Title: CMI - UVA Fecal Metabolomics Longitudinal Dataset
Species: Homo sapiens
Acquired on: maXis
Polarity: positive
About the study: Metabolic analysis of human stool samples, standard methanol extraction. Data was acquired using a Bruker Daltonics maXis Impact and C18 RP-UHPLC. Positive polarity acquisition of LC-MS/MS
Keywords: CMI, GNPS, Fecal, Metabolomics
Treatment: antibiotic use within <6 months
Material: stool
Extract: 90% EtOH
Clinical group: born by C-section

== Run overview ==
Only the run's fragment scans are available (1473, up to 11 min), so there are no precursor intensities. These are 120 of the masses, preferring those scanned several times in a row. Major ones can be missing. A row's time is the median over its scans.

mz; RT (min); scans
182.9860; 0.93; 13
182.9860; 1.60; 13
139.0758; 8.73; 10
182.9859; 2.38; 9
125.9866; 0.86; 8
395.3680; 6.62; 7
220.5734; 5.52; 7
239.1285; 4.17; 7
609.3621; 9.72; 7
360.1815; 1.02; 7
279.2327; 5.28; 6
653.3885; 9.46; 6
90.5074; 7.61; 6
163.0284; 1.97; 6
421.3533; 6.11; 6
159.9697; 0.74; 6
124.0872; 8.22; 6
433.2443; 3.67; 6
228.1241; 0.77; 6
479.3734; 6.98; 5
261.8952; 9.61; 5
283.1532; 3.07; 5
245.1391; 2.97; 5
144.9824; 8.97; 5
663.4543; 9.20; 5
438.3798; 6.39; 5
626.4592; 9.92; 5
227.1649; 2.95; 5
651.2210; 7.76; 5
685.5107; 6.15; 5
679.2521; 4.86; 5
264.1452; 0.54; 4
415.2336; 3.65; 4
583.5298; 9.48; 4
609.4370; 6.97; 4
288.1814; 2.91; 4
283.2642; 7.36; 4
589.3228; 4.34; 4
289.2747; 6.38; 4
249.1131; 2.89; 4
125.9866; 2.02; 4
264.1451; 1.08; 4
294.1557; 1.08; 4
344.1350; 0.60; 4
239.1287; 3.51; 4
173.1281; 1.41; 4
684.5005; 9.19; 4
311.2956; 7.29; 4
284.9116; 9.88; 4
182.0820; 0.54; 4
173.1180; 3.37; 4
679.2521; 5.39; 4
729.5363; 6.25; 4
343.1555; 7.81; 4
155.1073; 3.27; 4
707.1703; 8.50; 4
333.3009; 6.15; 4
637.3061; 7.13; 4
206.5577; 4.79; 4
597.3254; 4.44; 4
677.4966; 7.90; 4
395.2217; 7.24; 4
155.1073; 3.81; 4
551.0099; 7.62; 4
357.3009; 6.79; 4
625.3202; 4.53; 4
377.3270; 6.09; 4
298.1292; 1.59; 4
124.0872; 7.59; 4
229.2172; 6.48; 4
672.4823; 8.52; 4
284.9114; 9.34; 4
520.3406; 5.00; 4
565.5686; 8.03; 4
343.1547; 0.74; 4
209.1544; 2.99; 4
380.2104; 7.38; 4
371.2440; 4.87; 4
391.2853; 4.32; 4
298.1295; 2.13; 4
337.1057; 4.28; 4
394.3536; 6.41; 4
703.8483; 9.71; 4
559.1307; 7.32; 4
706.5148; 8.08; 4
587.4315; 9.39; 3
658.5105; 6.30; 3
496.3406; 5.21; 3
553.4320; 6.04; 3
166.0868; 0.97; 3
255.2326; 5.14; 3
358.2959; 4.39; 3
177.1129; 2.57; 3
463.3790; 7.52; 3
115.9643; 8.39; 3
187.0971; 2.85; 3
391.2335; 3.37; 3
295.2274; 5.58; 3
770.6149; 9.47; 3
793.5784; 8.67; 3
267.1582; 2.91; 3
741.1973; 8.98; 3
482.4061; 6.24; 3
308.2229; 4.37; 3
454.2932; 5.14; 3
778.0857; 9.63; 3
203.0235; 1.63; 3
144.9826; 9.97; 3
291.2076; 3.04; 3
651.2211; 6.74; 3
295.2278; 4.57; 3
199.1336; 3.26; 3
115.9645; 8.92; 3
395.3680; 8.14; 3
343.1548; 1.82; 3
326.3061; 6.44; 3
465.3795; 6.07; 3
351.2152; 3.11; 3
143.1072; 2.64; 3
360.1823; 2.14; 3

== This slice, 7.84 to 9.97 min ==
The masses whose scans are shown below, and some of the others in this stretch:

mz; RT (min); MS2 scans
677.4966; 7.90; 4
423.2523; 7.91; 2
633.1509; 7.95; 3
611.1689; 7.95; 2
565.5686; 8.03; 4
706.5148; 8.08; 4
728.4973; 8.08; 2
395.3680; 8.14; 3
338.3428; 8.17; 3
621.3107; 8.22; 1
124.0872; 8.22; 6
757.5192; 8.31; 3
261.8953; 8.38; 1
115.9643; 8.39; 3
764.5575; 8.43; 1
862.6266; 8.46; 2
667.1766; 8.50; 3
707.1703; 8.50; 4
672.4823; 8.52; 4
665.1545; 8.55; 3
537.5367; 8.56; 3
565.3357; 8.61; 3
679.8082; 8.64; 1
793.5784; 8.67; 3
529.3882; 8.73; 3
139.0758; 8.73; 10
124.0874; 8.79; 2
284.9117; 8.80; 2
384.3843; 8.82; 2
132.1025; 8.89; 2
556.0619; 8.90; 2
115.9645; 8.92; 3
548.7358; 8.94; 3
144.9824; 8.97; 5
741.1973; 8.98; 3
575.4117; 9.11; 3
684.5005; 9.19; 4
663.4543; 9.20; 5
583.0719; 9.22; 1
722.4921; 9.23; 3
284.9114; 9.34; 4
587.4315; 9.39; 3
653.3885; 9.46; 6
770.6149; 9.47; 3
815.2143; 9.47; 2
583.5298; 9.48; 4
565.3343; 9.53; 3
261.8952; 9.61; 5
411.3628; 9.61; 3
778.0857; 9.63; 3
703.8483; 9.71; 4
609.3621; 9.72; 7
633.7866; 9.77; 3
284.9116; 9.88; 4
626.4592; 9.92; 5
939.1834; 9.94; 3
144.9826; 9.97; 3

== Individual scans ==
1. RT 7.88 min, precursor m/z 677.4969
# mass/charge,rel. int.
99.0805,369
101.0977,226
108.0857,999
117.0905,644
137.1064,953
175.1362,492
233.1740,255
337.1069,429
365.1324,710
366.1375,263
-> No annotation.

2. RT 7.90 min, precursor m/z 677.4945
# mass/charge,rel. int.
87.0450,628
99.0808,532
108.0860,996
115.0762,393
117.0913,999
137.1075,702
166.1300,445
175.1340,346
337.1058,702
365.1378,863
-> Low-mass fragments fit 137.1075 C8H13N2+, 117.0913 C6H13O2+, 115.0762 C6H11O2+, 99.0808 C6H11O+, 87.0450 C4H7O2+.

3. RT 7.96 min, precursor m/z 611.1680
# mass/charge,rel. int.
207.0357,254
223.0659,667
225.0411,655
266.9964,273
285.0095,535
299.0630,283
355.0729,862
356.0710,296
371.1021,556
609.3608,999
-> Reads as siloxane background ion.

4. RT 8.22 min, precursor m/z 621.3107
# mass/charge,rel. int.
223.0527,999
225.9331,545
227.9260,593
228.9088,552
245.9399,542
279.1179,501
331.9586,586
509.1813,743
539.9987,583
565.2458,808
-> Composition C33H51O7P2+; not identified further. A better scan would help confirm this. Some main peaks are unassigned, so the spectrum may be mixed.

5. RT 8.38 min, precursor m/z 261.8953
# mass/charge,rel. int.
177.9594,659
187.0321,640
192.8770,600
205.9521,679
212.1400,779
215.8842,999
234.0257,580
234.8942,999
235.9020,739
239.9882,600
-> Reads as inorganic or metal-containing ion.

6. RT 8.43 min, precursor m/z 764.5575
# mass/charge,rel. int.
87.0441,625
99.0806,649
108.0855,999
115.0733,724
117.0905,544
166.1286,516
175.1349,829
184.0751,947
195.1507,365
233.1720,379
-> Lipid: PC O-36:6 (C44H78NO7P, [M+H]+).
Assigned peaks:
87.0441 = C4H7O2+
99.0806 = C6H11O+
117.0905 = C6H13O2+
184.0751 = C12H10NO+

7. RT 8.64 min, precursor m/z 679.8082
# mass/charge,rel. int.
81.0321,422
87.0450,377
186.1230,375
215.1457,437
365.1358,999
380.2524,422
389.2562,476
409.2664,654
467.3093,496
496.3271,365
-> Low-mass fragments fit 87.0450 C4H7O2+.

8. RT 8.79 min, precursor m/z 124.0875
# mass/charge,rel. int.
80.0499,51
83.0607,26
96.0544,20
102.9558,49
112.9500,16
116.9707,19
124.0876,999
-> Tentative composition C6H10N3+.

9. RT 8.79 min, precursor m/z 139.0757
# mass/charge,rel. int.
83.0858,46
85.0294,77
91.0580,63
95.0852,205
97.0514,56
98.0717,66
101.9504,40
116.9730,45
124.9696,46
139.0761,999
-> Composition C8H11O2+; not identified further.

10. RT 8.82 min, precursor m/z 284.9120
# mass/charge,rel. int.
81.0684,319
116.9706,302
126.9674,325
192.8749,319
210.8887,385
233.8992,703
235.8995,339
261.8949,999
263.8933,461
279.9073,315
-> Reads as inorganic or metal-containing ion.

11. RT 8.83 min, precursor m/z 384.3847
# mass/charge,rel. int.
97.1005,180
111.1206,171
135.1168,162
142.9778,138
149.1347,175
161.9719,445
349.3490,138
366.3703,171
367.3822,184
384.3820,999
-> Low-mass fragments fit 135.1168 C10H15+.

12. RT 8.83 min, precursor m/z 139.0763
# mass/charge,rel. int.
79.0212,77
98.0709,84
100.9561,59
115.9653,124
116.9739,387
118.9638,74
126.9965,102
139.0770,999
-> Tentative composition C8H11O2+. A better scan would help confirm this.

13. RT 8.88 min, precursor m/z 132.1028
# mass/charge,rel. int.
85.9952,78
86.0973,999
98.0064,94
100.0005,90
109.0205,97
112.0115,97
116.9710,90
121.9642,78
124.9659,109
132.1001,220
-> Tentative composition C6H14NO2+.
Assigned peaks:
86.0973 = C5H12N+ loss of CH2O2
Candidates for C6H13NO2 [M+H]+, with the chance of each:
Leucine, CC(C)CC(N)C(=O)O: 18%
none of these: 82%

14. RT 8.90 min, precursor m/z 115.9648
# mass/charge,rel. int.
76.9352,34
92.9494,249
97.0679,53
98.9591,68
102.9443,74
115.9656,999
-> Reads as inorganic or metal-containing ion.

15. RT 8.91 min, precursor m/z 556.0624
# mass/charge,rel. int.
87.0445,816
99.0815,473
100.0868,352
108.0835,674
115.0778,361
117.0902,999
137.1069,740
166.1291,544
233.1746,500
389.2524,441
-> Tentative composition C22H18Cl2F6N3O3+. A better scan would help confirm this.

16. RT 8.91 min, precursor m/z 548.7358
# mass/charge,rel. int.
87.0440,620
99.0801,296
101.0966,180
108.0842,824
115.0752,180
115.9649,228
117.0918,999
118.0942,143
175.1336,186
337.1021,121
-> Low-mass fragments fit 117.0918 C6H13O2+, 101.0966 C6H13O+, 87.0440 C4H7O2+.

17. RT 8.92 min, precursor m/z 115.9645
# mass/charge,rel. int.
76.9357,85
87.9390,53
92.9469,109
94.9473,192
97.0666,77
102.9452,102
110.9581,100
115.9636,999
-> Reads as inorganic or metal-containing ion.

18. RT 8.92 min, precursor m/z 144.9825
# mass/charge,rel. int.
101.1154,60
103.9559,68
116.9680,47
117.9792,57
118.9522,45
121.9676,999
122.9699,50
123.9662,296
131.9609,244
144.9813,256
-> Reads as inorganic or metal-containing ion.

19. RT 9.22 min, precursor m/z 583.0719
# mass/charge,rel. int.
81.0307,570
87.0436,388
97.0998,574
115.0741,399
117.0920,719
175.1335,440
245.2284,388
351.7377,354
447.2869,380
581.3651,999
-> Low-mass fragments fit 117.0920 C6H13O2+, 87.0436 C4H7O2+.

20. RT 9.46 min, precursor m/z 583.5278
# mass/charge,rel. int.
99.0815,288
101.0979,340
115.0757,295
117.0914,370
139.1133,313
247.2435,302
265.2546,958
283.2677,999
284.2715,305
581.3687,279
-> Composition C36H71O5+; not identified further. A better scan would help confirm this.

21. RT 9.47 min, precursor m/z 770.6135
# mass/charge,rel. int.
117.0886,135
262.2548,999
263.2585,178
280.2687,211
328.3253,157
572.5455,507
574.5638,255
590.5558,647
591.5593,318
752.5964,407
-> Composition C44H84NO9+; not identified further. A better scan would help confirm this.

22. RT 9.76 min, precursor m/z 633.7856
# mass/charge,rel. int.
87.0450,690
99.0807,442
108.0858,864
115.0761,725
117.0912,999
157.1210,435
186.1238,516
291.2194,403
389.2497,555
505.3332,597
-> Low-mass fragments fit 117.0912 C6H13O2+, 115.0761 C6H11O2+, 99.0807 C6H11O+, 87.0450 C4H7O2+.

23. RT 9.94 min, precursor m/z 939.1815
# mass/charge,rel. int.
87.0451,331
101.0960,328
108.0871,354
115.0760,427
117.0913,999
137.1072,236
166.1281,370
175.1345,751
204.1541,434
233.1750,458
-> Low-mass fragments fit 137.1072 C8H13N2+, 117.0913 C6H13O2+, 115.0760 C6H11O2+.

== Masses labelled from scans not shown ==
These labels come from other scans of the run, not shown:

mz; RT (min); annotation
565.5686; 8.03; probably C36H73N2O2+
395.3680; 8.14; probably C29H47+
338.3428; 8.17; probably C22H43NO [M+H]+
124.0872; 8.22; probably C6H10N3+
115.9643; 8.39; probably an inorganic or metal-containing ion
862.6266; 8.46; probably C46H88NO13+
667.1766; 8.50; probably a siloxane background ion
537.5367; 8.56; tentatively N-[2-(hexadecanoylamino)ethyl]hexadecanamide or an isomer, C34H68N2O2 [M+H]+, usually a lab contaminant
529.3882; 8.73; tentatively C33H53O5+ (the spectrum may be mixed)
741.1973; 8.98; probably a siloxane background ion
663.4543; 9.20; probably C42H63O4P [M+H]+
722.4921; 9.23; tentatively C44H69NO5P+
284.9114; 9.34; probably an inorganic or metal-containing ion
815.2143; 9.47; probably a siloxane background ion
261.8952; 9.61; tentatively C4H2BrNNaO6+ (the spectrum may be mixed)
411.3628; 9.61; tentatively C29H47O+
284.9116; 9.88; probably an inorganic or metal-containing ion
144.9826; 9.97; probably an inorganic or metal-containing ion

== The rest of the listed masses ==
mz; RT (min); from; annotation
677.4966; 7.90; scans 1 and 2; unlabelled
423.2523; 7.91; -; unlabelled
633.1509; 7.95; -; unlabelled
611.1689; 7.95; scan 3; probably a siloxane background ion
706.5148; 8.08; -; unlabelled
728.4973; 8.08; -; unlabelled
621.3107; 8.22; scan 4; probably C33H51O7P2+ (the spectrum may be mixed)
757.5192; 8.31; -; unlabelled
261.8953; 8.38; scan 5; probably an inorganic or metal-containing ion
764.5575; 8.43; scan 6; PC O-36:6, C44H78NO7P [M+H]+
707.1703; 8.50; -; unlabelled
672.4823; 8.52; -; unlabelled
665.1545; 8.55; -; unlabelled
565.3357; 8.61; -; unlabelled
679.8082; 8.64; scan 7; unlabelled
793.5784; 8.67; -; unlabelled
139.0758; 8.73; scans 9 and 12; probably C8H11O2+
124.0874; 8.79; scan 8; tentatively C6H10N3+
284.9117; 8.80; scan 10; probably an inorganic or metal-containing ion
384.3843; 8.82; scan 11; unlabelled
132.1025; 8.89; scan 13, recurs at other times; tentatively C6H14NO2+ (perhaps background, or a peak's tail)
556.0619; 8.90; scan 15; tentatively C22H18Cl2F6N3O3+
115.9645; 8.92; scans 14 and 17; probably an inorganic or metal-containing ion
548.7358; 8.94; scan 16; unlabelled
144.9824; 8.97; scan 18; probably an inorganic or metal-containing ion
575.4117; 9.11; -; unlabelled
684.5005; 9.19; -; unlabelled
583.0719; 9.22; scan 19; unlabelled
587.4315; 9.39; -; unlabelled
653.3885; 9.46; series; likely a PEG-type polymer or detergent, in a series 44.026 Da apart in neutral mass
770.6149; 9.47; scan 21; probably C44H84NO9+
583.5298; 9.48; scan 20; probably C36H71O5+
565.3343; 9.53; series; likely a PEG-type polymer or detergent, in a series 44.026 Da apart in neutral mass
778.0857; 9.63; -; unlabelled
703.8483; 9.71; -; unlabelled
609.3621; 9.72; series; likely a PEG-type polymer or detergent, in a series 44.026 Da apart in neutral mass
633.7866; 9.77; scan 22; unlabelled
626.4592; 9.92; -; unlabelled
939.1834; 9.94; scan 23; unlabelled